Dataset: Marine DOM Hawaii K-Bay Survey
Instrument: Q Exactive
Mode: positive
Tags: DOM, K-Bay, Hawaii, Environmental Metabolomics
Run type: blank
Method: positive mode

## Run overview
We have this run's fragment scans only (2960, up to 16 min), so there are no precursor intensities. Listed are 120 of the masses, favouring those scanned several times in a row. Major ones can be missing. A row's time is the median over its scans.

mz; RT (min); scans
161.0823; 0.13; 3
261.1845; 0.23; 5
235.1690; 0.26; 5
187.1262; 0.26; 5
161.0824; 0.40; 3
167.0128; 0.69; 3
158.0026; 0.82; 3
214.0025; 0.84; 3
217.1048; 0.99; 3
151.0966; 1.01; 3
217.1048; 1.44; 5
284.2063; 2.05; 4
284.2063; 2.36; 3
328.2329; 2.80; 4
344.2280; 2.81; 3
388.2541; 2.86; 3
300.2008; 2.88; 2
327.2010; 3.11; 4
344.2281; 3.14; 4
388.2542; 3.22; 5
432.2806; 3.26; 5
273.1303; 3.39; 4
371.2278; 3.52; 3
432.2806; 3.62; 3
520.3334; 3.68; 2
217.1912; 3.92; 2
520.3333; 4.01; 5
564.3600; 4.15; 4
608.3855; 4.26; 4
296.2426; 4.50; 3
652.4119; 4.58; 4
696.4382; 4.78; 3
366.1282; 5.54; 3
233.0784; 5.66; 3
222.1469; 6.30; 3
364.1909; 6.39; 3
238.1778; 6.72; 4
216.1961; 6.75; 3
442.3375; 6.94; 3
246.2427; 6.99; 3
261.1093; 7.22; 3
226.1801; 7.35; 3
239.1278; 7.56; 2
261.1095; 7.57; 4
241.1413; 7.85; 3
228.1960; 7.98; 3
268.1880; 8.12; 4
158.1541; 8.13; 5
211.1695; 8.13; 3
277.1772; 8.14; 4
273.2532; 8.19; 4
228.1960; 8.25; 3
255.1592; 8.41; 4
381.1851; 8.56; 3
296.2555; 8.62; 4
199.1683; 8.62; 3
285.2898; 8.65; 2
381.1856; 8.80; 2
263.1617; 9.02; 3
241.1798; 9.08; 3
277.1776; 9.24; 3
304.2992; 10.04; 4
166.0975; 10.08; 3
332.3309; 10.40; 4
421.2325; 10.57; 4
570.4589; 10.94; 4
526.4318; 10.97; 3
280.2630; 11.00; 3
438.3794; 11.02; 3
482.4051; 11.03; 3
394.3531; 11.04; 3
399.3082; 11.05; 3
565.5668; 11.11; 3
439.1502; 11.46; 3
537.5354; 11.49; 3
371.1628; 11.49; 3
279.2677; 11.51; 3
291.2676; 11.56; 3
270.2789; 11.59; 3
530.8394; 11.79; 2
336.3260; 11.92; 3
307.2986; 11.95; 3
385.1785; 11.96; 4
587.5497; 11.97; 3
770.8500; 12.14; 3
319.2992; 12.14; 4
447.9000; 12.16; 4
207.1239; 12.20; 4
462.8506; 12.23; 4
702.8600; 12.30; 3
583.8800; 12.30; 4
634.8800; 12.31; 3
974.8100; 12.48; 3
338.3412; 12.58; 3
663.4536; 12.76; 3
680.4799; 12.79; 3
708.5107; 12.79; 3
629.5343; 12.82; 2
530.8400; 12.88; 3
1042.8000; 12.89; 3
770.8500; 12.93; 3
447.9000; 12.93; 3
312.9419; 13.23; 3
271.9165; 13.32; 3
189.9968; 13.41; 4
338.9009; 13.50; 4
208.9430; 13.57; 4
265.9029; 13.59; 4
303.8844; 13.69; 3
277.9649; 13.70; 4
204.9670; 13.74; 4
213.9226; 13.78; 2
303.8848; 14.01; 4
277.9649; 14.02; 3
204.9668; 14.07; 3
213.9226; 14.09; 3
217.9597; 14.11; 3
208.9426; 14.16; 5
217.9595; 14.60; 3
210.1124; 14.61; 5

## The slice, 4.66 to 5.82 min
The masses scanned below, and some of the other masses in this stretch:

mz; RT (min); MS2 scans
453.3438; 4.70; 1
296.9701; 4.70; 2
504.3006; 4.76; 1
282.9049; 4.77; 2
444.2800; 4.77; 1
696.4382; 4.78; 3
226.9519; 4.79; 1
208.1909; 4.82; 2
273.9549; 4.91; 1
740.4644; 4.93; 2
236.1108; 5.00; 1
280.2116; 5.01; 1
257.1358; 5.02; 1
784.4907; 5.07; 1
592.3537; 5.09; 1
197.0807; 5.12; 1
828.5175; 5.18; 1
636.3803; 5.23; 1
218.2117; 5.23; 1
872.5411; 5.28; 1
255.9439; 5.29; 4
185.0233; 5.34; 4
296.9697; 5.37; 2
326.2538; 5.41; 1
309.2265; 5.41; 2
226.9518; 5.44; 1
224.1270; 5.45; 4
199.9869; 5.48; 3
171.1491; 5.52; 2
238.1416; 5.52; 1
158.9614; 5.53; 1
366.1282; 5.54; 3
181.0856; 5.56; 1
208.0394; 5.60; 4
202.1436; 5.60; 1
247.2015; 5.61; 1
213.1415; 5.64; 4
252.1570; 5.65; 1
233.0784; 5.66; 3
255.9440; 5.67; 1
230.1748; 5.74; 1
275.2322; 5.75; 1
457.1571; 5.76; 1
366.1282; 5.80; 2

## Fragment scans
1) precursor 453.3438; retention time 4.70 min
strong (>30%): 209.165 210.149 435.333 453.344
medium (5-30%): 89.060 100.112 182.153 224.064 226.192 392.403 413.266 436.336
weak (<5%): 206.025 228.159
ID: Composition C24H45N4O4+; not identified further. (p = 1.00). Class: Lactams.
Peaks:
- m/z 100.112 C6H14N+
- m/z 182.153 C11H20NO+
- m/z 209.165 C12H21N2O+
- m/z 210.149 C12H20NO2+
- m/z 226.192 C12H24N3O+
- m/z 228.159 C12H22NO3+
- m/z 435.333 C24H43N4O3+
- m/z 453.344 C24H45N4O4+ precursor

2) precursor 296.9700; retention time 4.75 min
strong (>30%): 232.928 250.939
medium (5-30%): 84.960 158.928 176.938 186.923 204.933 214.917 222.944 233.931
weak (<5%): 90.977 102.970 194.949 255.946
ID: Reads as inorganic or metal-containing ion. (p = 0.80)

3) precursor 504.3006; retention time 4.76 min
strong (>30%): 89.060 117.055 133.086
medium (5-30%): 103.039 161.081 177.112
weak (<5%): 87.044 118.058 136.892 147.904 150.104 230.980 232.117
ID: [M+NH4]+ of C21H42O12, probably COC(=O)COCCOCCOCCOCCOCCOCCOCCOCCOCCO. (p = 0.78). Class: Carboxylic acids and derivatives.
Possible structures for C21H42O12 [M+NH4]+ (probability):
- COC(=O)COCCOCCOCCOCCOCCOCCOCCOCCOCCO 0.78
- other 0.22
Peaks:
- m/z 87.044 C4H7O2+
- m/z 89.060 C4H9O2+ (*CCOCCO)
- m/z 103.039 C4H7O3+
- m/z 117.055 C5H9O3+
- m/z 133.086 C6H13O3+ (*CCOCCOCCO)
- m/z 161.081 C7H13O4+
- m/z 177.112 C8H17O4+ (*CCOCCOCCOCCO)

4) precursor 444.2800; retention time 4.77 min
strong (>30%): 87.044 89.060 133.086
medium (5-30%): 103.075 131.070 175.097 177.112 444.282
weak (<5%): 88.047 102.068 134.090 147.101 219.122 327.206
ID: C19H42NO10+; most likely C19H38O10 as [M+NH4]+. No structure assigned. (p = 0.92).
Possible structures for C19H38O10 [M+NH4]+ (probability):
- COCCOCCOCCOCCOCCOCCOCCOCCC(=O)OC 0.14
- OCCOCCOCCOCCOCCOCCOCCOCCOCC1CO1 0.05
- other 0.81
Peaks:
- m/z 87.044 C4H7O2+
- m/z 89.060 C4H9O2+
- m/z 103.075 C5H11O2+
- m/z 131.070 C6H11O3+
- m/z 133.086 C6H13O3+
- m/z 175.097 C8H15O4+
- m/z 177.112 C8H17O4+
- m/z 444.282 C19H42NO10+ precursor

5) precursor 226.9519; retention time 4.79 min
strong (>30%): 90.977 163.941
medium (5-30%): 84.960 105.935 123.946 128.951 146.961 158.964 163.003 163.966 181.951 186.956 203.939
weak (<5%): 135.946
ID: Reads as salt cluster ion. (p = 0.80)

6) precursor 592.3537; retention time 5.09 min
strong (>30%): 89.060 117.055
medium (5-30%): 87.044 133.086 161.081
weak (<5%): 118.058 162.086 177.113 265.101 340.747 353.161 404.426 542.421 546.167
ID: [M+NH4]+ of C25H50O14, probably COC(=O)COCCOCCOCCOCCOCCOCCOCCOCCOCCOCCOCCO. (p = 0.73). Class: Carboxylic acids and derivatives.
Possible structures for C25H50O14 [M+NH4]+ (probability):
- COC(=O)COCCOCCOCCOCCOCCOCCOCCOCCOCCOCCOCCO 0.73
- other 0.27
Peaks:
- m/z 87.044 C4H7O2+
- m/z 89.060 C4H9O2+ (*CCOCCO)
- m/z 117.055 C5H9O3+
- m/z 133.086 C6H13O3+ (*CCOCCOCCO)
- m/z 161.081 C7H13O4+
- m/z 177.113 C8H17O4+ (*CCOCCOCCOCCO)

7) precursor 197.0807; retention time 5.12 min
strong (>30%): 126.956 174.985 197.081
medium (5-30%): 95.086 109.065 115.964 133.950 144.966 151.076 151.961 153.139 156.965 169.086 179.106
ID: Composition C10H13O4+; not identified further.

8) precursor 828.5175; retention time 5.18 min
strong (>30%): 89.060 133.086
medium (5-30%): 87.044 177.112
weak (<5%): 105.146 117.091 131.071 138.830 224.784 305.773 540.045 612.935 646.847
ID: [M+NH4]+ of C36H74O19; best candidate, uncertain: OCCOCCOCCOCCOCCOCCOCCOCCOCCOCCOCCOCCOCCOCCOCCOCCOCCOCCO. (p = 0.70). Class: Organooxygen compounds.
Possible structures for C36H74O19 [M+NH4]+ (probability):
- OCCOCCOCCOCCOCCOCCOCCOCCOCCOCCOCCOCCOCCOCCOCCOCCOCCOCCO 0.70
- other 0.30
Peaks:
- m/z 87.044 C4H7O2+
- m/z 89.060 C4H9O2+
- m/z 133.086 C6H13O3+
- m/z 177.112 C8H17O4+

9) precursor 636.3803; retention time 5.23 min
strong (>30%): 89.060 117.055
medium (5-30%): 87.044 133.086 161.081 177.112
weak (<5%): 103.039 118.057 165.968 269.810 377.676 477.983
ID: [M+NH4]+ of C27H54O15, probably COC(=O)COCCOCCOCCOCCOCCOCCOCCOCCOCCOCCOCCOCCO. (p = 0.73). Class: Carboxylic acids and derivatives.
Possible structures for C27H54O15 [M+NH4]+ (probability):
- COC(=O)COCCOCCOCCOCCOCCOCCOCCOCCOCCOCCOCCOCCO 0.73
- O=C(O)CCOCCOCCOCCOCCOCCOCCOCCOCCOCCOCCOCCOCCO 0.06
- other 0.21
Peaks:
- m/z 87.044 C4H7O2+
- m/z 89.060 C4H9O2+ (*CCOCCO)
- m/z 117.055 C5H9O3+
- m/z 133.086 C6H13O3+ (*CCOCCOCCO)
- m/z 161.081 C7H13O4+
- m/z 177.112 C8H17O4+ (*CCOCCOCCOCCO)

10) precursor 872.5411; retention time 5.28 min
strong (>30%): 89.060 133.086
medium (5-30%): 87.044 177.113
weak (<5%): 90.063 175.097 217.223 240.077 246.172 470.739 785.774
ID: [M+NH4]+ of C38H78O20, probably OCCOCCOCCOCCOCCOCCOCCOCCOCCOCCOCCOCCOCCOCCOCCOCCOCCOCCOCCO. (p = 0.73). Class: Organooxygen compounds.
Possible structures for C38H78O20 [M+NH4]+ (probability):
- OCCOCCOCCOCCOCCOCCOCCOCCOCCOCCOCCOCCOCCOCCOCCOCCOCCOCCOCCO 0.73
- other 0.27
Peaks:
- m/z 87.044 C4H7O2+
- m/z 89.060 C4H9O2+ (*CCOCCO)
- m/z 133.086 C6H13O3+ (*CCOCCOCCO)
- m/z 175.097 C8H15O4+
- m/z 177.113 C8H17O4+ (*CCOCCOCCOCCO)

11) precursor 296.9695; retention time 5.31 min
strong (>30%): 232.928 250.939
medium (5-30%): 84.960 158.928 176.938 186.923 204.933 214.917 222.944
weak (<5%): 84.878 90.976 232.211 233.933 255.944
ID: Reads as inorganic or metal-containing ion. (p = 0.80)

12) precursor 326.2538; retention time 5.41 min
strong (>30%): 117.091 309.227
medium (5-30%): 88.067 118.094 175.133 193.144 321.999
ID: [M+NH4]+ of C15H32O6; a weak lead is PPG (5), CC(O)COC(C)COC(C)COC(C)COC(C)CO or something close to it. (p = 0.56). Class: Organooxygen compounds.
Possible structures for C15H32O6 [M+NH4]+ (probability):
- PPG (5), CC(O)COC(C)COC(C)COC(C)COC(C)CO 0.33
- OCCCOCCCOCCCOCCCOCCCO 0.22
- CC(O)COCC(C)OCC(C)OCC(C)OCC(C)O (in silico) 0.06
- CC(O)COC(C)COCC(C)OCC(C)OCC(C)O 0.04
- CC(O)COCC(C)OC(C)COCC(C)OC(C)CO 0.03
- other 0.32
Peaks:
- m/z 117.091 C6H13O2+
- m/z 175.133 C9H19O3+
- m/z 193.144 C9H21O4+
- m/z 309.227 C15H33O6+

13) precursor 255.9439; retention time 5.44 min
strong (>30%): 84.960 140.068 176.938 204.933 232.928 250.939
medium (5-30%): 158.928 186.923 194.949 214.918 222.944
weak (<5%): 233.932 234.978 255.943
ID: Reads as inorganic or metal-containing ion. (p = 0.80)

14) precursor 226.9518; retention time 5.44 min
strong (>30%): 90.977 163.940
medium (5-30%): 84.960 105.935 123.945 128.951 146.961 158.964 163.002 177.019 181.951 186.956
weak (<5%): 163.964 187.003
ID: Reads as salt cluster ion. (p = 0.80)

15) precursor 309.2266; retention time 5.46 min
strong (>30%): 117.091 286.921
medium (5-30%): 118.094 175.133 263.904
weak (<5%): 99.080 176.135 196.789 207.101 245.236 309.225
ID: Comes out with scan 12, and together they fit one molecule, C15H32O6, as [M+NH4]+ there and [M+H]+ here. The ion is then C15H33O6+.
Possible structures for C15H32O6 [M+H]+ (probability):
- OCCCOCCCOCCCOCCCOCCCO 0.09
- PPG (5), CC(O)COC(C)COC(C)COC(C)COC(C)CO 0.04
- other 0.87
Peaks:
- m/z 117.091 C6H13O2+
- m/z 175.133 C9H19O3+
- m/z 309.225 C15H33O6+ precursor

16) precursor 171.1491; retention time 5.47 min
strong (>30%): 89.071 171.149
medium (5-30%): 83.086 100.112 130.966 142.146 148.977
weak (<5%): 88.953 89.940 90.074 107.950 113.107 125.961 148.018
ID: C9H19N2O+; most likely C9H18N2O as [M+H]+. No structure assigned. (p = 0.90).
Possible structures for C9H18N2O [M+H]+ (probability):
- 1-Cyclohexyl-3-ethylurea, CCNC(=O)NC1CCCCC1 0.13
- other 0.87
Peaks:
- m/z 83.086 C6H11+
- m/z 89.071 C3H9N2O+
- m/z 100.112 C6H14N+
- m/z 171.149 C9H19N2O+ precursor

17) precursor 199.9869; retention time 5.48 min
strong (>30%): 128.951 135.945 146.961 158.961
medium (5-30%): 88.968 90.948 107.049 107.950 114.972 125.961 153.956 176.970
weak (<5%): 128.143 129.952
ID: Reads as inorganic or metal-containing ion. (p = 0.80)

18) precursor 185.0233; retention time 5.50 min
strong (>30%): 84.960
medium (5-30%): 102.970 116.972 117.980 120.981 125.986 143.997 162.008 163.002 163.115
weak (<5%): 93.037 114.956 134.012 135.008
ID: Probably not a sample metabolite as such: calcium adduct ion, CaC5H9N2O3+. (p = 0.93)

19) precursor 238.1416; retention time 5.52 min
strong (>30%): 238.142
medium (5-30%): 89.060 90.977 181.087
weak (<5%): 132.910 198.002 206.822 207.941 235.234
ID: Best ion formula, uncertain: C11H21NNaO3+.

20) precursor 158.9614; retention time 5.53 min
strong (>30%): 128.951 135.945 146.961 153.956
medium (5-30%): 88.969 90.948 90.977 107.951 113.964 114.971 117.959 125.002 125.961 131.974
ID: Reads as salt cluster ion. (p = 0.80)

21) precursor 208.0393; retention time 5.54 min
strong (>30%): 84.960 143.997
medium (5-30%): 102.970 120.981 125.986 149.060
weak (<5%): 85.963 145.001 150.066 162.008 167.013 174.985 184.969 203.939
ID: Probably not a sample metabolite as such: calcium adduct ion, CaC7H10N3O2+. (p = 0.80)

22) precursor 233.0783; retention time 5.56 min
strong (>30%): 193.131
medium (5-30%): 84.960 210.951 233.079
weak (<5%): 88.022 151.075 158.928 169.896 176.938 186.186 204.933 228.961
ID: Composition C11H14NaO4+; not identified further. A better scan would help confirm this. Much of the strong signal is not assigned to this ion.

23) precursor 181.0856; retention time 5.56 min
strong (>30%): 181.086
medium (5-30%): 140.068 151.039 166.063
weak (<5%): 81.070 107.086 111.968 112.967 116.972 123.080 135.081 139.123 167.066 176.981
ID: Composition C10H13O3+; not identified further. (p = 0.97).
Peaks:
- m/z 81.070 C6H9+
- m/z 107.086 C8H11+
- m/z 123.080 C8H11O+
- m/z 135.081 C9H11O+
- m/z 151.039 C8H7O3+
- m/z 166.063 C9H10O3+•
- m/z 181.086 C10H13O3+ precursor

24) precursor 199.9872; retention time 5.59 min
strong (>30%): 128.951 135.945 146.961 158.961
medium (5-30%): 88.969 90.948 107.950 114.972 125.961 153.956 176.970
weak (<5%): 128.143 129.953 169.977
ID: Reads as inorganic or metal-containing ion. (p = 0.80)

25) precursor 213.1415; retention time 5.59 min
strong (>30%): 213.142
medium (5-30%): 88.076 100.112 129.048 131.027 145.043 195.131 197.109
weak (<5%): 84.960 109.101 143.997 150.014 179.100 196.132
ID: Losses from the precursor: H2O to 195.131. Fragments with one fitting formula: 109.101 C8H13+, 100.112 C6H14N+.

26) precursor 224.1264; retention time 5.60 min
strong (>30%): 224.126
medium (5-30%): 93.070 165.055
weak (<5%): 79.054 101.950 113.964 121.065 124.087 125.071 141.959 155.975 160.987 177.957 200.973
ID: Fragments with one fitting formula: 93.070 C7H9+, 79.054 C6H7+.

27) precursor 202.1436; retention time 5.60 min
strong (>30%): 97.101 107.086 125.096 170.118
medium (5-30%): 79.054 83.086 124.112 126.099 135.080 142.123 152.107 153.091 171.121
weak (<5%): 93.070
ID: C10H20NO3+; most likely C10H19NO3 as [M+H]+. No structure assigned. (p = 0.99). Class: Fatty Acyls.
Possible structures for C10H19NO3 [M+H]+ (probability):
- methyl 9-amino-9-oxononanoate, COC(=O)CCCCCCCC(N)=O 0.42
- 10-amino-10-oxodecanoic acid, NC(=O)CCCCCCCCC(=O)O 0.03
- 8-amino-3,6-dimethyl-8-oxooctanoic acid, CC(CCC(C)CC(=O)O)CC(N)=O 0.03
- other 0.52
Peaks:
- m/z 79.054 C6H7+
- m/z 83.086 C6H11+
- m/z 93.070 C7H9+
- m/z 97.101 C7H13+
- m/z 107.086 C8H11+
- m/z 124.112 C8H14N+
- m/z 125.096 C8H13O+
- m/z 135.080 C9H11O+
- m/z 142.123 C8H16NO+
- m/z 152.107 C9H14NO+
- m/z 153.091 C9H13O2+
- m/z 170.118 C9H16NO2+

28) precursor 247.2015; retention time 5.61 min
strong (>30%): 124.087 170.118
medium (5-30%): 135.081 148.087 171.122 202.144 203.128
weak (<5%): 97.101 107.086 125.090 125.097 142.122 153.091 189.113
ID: Best ion formula, uncertain: C12H27N2O3+.

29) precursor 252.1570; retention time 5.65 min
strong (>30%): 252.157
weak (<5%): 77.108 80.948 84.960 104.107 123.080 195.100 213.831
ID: Best ion formula, uncertain: C12H23NNaO3+.

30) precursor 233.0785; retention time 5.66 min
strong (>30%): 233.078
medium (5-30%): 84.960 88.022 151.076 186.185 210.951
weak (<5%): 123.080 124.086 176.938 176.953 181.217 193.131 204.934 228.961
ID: Composition C11H14NaO4+; not identified further. A better scan would help confirm this.

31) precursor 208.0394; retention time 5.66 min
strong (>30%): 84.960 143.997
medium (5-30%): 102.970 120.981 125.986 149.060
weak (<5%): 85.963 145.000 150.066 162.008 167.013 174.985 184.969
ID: Probably not a sample metabolite as such: calcium adduct ion, CaC7H10N3O2+. (p = 0.80)

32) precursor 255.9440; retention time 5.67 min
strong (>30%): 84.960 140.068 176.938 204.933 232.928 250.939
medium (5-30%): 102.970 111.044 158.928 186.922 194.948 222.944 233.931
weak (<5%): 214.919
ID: Reads as inorganic or metal-containing ion. (p = 0.80)

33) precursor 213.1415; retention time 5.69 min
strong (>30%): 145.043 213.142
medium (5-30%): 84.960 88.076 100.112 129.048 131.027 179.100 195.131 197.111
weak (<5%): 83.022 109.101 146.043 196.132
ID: Losses from the precursor: H2O to 195.131. Fragments with one fitting formula: 109.101 C8H13+, 100.112 C6H14N+.

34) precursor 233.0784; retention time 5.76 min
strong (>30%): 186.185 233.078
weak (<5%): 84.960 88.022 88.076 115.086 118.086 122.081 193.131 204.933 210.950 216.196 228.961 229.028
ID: Best ion formula, uncertain: C11H14NaO4+. A better scan would help confirm this.

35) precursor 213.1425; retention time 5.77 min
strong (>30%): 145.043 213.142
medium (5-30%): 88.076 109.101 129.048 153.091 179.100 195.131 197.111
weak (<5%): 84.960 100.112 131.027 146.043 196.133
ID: Losses from the precursor: H2O to 195.131. Fragments with one fitting formula: 109.101 C8H13+, 100.112 C6H14N+.

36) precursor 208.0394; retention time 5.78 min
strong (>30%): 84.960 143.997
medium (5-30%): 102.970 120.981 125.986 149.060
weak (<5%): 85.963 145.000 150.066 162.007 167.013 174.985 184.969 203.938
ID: Probably not a sample metabolite as such: calcium adduct ion, CaC7H10N3O2+. (p = 0.80)

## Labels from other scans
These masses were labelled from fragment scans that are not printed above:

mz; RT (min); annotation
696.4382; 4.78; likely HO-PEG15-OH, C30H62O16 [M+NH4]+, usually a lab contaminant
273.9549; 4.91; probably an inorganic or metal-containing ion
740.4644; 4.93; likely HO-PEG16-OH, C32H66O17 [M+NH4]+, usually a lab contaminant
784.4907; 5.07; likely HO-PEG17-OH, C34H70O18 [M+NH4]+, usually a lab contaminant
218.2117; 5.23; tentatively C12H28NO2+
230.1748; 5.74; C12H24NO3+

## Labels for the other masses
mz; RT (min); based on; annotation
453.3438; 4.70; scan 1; C24H45N4O4+
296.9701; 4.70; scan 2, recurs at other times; probably an inorganic or metal-containing ion (perhaps background, or a peak's tail)
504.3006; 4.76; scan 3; likely COC(=O)COCCOCCOCCOCCOCCOCCOCCOCCOCCO, C21H42O12 [M+NH4]+, usually a lab contaminant
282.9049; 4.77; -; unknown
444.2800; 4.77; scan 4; probably C19H38O10 [M+NH4]+
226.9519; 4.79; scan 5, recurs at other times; probably a salt cluster ion (perhaps background, or a peak's tail)
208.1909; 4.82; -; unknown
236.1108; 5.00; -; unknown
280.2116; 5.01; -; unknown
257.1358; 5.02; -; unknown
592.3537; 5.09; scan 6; likely COC(=O)COCCOCCOCCOCCOCCOCCOCCOCCOCCOCCOCCO, C25H50O14 [M+NH4]+, usually a lab contaminant
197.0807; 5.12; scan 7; probably C10H13O4+
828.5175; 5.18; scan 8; tentatively OCCOCCOCCOCCOCCOCCOCCOCCOCCOCCOCCOCCOCCOCCOCCOCCOCCOCCO, C36H74O19 [M+NH4]+, usually a lab contaminant
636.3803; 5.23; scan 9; likely COC(=O)COCCOCCOCCOCCOCCOCCOCCOCCOCCOCCOCCOCCO, C27H54O15 [M+NH4]+, usually a lab contaminant
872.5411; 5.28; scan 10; likely OCCOCCOCCOCCOCCOCCOCCOCCOCCOCCOCCOCCOCCOCCOCCOCCOCCOCCOCCO, C38H78O20 [M+NH4]+, usually a lab contaminant
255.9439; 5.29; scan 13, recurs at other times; probably an inorganic or metal-containing ion (perhaps background, or a peak's tail)
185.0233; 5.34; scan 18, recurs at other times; probably a calcium adduct ion (perhaps background, or a peak's tail)
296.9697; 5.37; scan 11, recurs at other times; probably an inorganic or metal-containing ion (perhaps background, or a peak's tail)
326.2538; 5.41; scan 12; tentatively PPG (5) or an isomer, C15H32O6 [M+NH4]+, usually a lab contaminant
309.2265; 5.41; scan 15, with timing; probably [M+H]+ of the molecule that gives 326.2538 (tentatively PPG (5) or an isomer), usually a lab contaminant
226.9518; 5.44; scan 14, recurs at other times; probably a salt cluster ion (perhaps background, or a peak's tail)
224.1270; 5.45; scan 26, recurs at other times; unknown (perhaps background, or a peak's tail)
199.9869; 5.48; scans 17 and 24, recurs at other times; probably an inorganic or metal-containing ion (perhaps background, or a peak's tail)
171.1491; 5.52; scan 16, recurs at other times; probably C9H18N2O [M+H]+ (perhaps background, or a peak's tail)
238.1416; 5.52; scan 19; tentatively C11H21NNaO3+
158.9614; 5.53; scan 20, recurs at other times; probably a salt cluster ion (perhaps background, or a peak's tail)
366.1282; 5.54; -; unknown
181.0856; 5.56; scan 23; C10H13O3+
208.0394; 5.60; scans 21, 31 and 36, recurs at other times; probably a calcium adduct ion (perhaps background, or a peak's tail)
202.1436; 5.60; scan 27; probably C10H19NO3 [M+H]+
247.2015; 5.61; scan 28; tentatively C12H27N2O3+
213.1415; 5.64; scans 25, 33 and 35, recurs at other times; unknown (perhaps background, or a peak's tail)
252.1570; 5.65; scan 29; tentatively C12H23NNaO3+
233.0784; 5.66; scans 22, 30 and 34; probably C11H14NaO4+ (the spectrum may be mixed)
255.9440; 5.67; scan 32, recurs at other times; probably an inorganic or metal-containing ion (perhaps background, or a peak's tail)
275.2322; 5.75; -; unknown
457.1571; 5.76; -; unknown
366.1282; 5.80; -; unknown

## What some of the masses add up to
- At 5.41 min, 2 masses probably come from one molecule, tentatively PPG (5) or an isomer (C15H32O6), usually a lab contaminant: 326.2538 [M+NH4]+ and 309.2265 [M+H]+.